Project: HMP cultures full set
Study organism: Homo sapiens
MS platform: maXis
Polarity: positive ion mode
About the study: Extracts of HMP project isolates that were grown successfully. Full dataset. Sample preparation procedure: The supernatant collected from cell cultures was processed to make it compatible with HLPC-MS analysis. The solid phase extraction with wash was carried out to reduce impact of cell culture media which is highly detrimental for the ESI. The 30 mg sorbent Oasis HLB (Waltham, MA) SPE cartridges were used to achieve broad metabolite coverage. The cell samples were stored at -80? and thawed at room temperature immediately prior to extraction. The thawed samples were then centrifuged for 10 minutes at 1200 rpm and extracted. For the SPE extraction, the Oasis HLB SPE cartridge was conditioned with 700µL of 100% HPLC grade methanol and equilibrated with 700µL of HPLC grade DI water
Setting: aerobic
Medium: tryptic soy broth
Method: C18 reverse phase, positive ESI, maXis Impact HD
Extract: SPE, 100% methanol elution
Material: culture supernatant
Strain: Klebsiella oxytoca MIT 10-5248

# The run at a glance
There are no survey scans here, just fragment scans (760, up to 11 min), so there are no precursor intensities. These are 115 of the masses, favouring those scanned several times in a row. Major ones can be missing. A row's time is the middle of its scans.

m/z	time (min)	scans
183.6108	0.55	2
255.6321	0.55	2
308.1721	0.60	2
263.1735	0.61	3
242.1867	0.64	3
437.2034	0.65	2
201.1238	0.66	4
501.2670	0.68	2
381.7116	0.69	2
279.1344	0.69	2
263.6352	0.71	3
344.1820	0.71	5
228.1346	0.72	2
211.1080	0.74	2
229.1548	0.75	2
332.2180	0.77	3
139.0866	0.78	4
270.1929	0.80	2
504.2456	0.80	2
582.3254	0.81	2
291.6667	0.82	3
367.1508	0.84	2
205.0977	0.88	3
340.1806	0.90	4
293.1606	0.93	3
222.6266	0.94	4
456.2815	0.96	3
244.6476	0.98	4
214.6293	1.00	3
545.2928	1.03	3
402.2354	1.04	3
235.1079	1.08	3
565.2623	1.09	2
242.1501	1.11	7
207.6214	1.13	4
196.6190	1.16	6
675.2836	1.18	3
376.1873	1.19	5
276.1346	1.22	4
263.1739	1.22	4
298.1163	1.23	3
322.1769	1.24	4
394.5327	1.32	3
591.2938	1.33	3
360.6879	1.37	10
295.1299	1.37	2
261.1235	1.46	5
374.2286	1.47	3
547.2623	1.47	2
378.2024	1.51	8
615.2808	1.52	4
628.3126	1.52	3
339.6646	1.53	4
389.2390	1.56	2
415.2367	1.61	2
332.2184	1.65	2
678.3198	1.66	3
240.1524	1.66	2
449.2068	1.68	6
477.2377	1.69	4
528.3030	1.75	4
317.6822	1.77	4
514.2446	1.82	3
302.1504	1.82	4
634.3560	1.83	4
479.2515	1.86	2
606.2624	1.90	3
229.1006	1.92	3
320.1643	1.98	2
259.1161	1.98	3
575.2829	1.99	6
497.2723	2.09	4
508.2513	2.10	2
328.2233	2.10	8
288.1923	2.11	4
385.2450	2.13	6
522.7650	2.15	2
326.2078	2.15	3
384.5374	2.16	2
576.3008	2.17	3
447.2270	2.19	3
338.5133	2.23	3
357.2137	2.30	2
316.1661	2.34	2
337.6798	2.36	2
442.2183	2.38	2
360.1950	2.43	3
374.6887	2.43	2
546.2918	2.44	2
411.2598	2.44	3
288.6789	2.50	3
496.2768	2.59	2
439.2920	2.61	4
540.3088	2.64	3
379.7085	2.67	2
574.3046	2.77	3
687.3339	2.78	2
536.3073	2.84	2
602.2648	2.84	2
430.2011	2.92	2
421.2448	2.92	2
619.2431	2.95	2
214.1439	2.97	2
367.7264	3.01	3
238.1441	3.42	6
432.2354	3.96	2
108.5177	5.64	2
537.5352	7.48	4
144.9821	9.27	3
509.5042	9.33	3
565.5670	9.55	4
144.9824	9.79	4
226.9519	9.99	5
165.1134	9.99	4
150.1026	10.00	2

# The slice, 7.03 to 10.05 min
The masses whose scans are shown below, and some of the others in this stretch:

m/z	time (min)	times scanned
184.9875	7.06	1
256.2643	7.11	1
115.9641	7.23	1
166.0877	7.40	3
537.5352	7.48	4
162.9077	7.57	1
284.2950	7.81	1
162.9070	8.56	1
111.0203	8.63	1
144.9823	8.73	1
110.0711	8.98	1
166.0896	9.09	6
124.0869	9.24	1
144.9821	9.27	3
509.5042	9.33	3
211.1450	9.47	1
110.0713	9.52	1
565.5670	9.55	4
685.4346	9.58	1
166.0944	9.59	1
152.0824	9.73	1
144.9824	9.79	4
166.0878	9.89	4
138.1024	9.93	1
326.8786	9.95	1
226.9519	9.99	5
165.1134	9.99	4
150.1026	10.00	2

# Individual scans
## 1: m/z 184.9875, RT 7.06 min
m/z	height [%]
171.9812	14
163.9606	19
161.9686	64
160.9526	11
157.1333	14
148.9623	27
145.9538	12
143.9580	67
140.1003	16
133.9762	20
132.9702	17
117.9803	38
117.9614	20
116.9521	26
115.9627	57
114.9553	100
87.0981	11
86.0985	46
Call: Reads as inorganic or metal-containing ion. Estimated probability 0.80.

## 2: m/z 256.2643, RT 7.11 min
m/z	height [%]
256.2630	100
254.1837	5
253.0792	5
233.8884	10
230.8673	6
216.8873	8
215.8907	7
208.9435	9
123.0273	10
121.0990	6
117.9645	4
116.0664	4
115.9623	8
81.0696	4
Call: Tentative composition C16H34NO+. A better scan would help confirm this.

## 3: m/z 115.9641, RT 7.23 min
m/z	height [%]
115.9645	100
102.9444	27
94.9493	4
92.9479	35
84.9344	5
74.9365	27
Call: Reads as nickel adduct ion (NiC2H4NO+). Estimated probability 0.58.

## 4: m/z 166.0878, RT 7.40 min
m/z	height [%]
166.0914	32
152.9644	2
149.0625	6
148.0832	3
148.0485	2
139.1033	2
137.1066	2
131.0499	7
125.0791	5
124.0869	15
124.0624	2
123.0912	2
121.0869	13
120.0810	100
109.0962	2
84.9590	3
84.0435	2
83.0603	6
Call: Mass differences fit CH2O2 to 120.0810. Small ions: 120.0810 C8H10N+. Commonly read as 120.0810 (phenylalanine immonium), though other structures fit. No confident formula. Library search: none.

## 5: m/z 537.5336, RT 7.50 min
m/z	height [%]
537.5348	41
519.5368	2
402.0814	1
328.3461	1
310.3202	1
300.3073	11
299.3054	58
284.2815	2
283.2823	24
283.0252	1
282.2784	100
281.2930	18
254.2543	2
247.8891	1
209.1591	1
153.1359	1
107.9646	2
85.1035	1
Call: Fragment formulas: 299.3054 C18H39N2O+, 282.2784 C18H36NO+. [M+H]+ of C34H68N2O2; a weak lead is N-[2-(hexadecanoylamino)ethyl]hexadecanamide, CCCCCCCCCCCCCCCC(=O)NCCNC(=O)CCCCCCCCCCCCCCC or something close to it. Estimated probability 0.67.

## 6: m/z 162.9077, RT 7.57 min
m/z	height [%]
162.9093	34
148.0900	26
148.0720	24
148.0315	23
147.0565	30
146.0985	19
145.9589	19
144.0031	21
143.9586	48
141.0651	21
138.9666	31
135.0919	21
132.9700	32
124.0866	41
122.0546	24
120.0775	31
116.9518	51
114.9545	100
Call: No confident formula. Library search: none.

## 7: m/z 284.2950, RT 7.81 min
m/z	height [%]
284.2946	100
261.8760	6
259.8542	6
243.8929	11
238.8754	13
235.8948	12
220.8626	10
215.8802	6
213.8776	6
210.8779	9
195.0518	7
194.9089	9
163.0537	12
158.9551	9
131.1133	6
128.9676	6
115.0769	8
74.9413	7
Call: Tentative composition C18H38NO+.

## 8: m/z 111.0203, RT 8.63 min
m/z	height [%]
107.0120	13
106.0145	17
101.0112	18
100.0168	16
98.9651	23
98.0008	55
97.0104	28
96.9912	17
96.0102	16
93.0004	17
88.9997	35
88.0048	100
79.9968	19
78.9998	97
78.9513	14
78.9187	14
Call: Tentative composition C2H8O3P+. A better scan would help confirm this. Some main peaks are unassigned, so the spectrum may be mixed.

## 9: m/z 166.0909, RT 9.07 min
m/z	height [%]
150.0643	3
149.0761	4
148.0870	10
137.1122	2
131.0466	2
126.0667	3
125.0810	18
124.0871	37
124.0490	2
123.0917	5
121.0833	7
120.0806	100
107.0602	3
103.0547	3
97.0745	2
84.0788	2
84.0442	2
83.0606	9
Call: No confident formula. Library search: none.

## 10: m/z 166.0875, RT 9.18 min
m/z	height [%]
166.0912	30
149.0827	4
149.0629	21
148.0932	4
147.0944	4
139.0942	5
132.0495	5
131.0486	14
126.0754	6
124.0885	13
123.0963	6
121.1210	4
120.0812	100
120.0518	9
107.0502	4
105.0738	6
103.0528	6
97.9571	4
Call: Mass differences fit CH2O2 to 120.0812. Small ions: 120.0812 C8H10N+. Commonly read as 120.0812 (phenylalanine immonium), though other structures fit. No confident formula. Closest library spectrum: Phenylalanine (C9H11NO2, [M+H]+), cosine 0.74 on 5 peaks; too weak to name it.

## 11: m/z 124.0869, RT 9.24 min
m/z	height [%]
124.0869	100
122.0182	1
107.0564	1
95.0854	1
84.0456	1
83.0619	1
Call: Ion formula C6H10N3+; adduct and structure open.

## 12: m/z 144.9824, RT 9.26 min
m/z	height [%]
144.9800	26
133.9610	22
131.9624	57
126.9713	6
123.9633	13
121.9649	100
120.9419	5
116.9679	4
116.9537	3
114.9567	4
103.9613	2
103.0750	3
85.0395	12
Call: Reads as inorganic or metal-containing ion. Estimated probability 0.80.

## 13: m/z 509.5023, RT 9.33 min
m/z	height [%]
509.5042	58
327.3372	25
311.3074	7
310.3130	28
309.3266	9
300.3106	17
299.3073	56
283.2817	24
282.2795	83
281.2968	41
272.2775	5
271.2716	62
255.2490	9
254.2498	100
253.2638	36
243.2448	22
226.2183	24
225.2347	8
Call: Ion formula C32H65N2O2+; adduct and structure open. A better scan would help confirm this.

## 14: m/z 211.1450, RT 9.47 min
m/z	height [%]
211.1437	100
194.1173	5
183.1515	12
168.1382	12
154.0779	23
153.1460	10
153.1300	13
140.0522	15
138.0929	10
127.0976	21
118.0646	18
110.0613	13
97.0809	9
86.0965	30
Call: Mass differences fit NH3 to 194.1173, HNCO to 168.1382. Tentative composition C11H19N2O2+.

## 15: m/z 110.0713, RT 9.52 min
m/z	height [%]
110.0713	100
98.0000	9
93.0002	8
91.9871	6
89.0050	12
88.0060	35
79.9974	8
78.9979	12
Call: Tentative composition C5H8N3+. A better scan would help confirm this.

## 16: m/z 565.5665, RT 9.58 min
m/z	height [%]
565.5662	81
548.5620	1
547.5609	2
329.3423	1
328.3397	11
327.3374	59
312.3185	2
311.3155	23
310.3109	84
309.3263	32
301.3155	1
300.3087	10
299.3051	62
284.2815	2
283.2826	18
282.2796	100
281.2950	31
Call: Fragments: 327.3374 C20H43N2O+, 310.3109 C20H40NO+, 309.3263 C20H41N2+, 299.3051 C18H39N2O+, 282.2796 C18H36NO+, 281.2950 C18H37N2+. [M+H]+ of C36H72N2O2; probably N-[2-(hexadecanoylamino)ethyl]octadecanamide, CCCCCCCCCCCCCCCCCC(=O)NCCNC(=O)CCCCCCCCCCCCCCC or a near isomer. Estimated probability 0.73. Likely class: Fatty Acyls.

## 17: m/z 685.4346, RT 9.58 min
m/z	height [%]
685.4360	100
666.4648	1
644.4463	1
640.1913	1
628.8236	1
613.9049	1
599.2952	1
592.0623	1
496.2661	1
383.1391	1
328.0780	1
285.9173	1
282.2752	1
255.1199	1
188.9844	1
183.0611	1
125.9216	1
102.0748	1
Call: Tentative composition C42H63NaO4P+. A better scan would help confirm this.

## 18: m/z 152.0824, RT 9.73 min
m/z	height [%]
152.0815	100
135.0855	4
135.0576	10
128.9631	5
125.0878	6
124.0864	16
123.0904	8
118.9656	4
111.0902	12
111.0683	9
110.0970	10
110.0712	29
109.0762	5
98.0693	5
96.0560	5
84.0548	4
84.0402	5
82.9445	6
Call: Mass differences fit CO to 124.0864, C2H2O to 110.0712, HNCO to 109.0762. Assigned ions: 124.0864 C6H10N3+, 110.0712 C5H8N3+, 96.0560 C4H6N3+. C7H10N3O+; most likely C7H9N3O as [M+H]+. No structure assigned.

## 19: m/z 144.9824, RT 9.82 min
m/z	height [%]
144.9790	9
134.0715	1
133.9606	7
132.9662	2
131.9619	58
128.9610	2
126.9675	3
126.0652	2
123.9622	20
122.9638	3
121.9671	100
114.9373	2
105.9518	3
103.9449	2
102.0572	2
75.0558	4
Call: Reads as inorganic or metal-containing ion. Estimated probability 0.80.

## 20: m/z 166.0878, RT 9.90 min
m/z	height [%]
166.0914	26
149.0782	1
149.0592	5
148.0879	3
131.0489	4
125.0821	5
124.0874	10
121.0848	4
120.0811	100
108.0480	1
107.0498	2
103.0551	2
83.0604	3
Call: Mass differences fit CH2O2 to 120.0811. Small ions: 120.0811 C8H10N+. Commonly read as 120.0811 (phenylalanine immonium), though other structures fit. No confident formula. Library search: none.

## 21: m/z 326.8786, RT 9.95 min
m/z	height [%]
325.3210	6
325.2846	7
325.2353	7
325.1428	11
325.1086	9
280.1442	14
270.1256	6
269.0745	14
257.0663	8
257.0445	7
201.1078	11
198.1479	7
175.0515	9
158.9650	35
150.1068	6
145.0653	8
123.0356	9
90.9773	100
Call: Reads as salt cluster ion (C2H4O4Cl2F3Na3K+). A better scan would help confirm this. Estimated probability 0.90.

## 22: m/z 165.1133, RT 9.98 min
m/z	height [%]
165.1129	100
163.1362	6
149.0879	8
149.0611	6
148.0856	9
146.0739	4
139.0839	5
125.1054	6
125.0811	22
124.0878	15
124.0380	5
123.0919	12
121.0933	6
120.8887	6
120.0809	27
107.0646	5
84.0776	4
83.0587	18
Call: Mass differences fit NH3 to 148.0856. Assigned ions: 148.0856 C8H10N3+, 125.0811 C5H9N4+, 124.0878 C6H10N3+, 123.0919 C7H11N2+. Tentative composition C8H13N4+.

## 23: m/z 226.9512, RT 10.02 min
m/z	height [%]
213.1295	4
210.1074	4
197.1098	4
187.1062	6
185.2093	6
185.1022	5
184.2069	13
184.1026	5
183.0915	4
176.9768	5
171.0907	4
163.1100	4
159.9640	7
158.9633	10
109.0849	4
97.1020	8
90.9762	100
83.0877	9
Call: Reads as salt cluster ion. Estimated probability 0.97.

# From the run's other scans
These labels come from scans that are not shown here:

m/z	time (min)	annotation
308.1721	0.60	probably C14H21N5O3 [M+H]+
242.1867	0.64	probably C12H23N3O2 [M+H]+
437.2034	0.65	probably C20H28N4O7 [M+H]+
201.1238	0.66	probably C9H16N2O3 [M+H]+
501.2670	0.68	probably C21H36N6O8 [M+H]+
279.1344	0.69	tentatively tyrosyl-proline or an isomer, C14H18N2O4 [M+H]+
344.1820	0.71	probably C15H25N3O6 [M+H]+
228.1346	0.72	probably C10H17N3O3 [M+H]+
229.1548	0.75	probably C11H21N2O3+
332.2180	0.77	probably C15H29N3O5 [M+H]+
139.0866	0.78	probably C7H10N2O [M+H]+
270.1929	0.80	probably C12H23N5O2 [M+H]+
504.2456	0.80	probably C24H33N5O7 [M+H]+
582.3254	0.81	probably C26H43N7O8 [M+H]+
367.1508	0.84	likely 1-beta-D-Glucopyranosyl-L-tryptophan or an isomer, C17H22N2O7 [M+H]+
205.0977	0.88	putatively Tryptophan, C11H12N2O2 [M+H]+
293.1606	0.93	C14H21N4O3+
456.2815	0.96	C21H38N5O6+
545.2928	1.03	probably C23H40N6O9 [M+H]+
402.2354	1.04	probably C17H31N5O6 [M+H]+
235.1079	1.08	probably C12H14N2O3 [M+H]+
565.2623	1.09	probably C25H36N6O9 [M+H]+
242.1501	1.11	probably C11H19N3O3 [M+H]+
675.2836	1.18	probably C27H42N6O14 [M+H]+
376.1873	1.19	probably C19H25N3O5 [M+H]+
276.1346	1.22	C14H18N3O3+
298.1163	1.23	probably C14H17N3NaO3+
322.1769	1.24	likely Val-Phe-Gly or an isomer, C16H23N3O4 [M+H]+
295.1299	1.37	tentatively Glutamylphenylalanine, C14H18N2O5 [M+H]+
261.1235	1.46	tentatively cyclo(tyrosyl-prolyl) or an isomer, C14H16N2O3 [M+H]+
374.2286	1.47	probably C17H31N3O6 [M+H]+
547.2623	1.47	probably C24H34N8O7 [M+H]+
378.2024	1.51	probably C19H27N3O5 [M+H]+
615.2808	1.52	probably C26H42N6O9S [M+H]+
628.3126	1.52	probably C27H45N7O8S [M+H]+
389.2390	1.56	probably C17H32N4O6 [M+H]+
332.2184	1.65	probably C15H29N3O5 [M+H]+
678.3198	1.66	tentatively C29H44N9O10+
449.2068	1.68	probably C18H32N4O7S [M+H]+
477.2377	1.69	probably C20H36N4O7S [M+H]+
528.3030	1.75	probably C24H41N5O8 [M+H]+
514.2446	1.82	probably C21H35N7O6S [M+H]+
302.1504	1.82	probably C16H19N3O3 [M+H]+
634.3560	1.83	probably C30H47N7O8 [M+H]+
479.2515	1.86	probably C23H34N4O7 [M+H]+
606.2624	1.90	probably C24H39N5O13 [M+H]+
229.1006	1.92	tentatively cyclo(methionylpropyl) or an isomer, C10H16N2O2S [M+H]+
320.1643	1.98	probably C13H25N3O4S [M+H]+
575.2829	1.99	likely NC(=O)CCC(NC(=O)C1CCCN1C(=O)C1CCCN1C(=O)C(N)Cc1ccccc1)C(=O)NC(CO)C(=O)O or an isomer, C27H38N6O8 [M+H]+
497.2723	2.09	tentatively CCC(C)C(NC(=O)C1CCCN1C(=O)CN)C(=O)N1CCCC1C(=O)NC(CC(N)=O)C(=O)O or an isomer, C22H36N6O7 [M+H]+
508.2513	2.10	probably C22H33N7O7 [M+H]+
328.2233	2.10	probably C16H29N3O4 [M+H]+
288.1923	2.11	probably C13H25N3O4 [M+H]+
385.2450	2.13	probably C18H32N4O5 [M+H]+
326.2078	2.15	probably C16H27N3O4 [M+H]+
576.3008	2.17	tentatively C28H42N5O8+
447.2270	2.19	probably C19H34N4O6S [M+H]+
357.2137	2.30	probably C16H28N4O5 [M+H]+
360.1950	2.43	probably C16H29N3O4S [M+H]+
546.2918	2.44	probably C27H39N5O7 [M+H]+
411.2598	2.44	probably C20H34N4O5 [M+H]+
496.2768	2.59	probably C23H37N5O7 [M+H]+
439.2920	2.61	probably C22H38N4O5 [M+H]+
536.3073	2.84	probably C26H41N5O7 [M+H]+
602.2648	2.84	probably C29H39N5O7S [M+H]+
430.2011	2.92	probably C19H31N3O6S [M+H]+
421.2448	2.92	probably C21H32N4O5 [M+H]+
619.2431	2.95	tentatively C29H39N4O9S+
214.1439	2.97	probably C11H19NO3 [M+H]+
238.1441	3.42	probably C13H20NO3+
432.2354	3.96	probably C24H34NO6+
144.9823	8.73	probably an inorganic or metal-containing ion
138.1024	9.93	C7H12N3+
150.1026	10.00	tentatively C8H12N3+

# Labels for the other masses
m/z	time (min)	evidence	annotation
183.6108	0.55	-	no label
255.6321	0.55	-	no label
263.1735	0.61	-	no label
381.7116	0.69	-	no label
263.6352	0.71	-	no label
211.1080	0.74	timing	probably [M+H-NH3]+ of the molecule that gives 228.1346 (C10H17N3O3)
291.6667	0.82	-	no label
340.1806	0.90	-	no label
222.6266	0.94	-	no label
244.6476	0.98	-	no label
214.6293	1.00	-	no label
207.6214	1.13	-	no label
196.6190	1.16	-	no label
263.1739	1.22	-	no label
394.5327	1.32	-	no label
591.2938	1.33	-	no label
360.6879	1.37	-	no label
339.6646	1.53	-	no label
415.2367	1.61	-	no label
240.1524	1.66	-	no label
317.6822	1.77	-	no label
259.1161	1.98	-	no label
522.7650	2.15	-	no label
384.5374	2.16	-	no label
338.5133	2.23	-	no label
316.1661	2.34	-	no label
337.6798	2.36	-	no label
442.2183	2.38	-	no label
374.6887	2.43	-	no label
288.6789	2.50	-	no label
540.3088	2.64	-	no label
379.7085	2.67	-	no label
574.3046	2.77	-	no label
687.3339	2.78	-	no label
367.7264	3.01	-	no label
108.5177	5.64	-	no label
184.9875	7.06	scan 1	probably an inorganic or metal-containing ion
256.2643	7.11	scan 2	tentatively C16H34NO+
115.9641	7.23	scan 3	probably a nickel adduct ion
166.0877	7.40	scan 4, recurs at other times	no label (perhaps background, or a peak's tail)
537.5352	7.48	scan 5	tentatively N-[2-(hexadecanoylamino)ethyl]hexadecanamide or an isomer, C34H68N2O2 [M+H]+, usually a lab contaminant
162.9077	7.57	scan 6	no label
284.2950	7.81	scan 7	tentatively C18H38NO+
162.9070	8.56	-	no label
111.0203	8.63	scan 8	tentatively C2H8O3P+ (the spectrum may be mixed)
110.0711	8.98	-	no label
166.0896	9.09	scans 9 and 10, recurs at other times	no label (perhaps background, or a peak's tail)
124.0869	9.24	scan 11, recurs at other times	probably C6H10N3+ (perhaps background, or a peak's tail)
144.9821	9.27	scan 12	probably an inorganic or metal-containing ion
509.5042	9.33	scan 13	probably C32H65N2O2+
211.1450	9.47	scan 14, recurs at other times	tentatively C11H19N2O2+ (perhaps background, or a peak's tail)
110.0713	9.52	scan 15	tentatively C5H8N3+
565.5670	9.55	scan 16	likely N-[2-(hexadecanoylamino)ethyl]octadecanamide or an isomer, C36H72N2O2 [M+H]+, usually a lab contaminant
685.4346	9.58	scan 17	tentatively C42H63NaO4P+
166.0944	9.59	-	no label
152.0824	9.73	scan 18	probably C7H9N3O [M+H]+
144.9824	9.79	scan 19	probably an inorganic or metal-containing ion
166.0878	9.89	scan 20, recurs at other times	no label (perhaps background, or a peak's tail)
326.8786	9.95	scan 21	probably a salt cluster ion
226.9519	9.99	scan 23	probably a salt cluster ion
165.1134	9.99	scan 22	tentatively C8H13N4+

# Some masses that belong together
- At 0.72 min, 2 masses probably come from one molecule, C10H17N3O3: 228.1346 [M+H]+ and 211.1080 [M+H-NH3]+.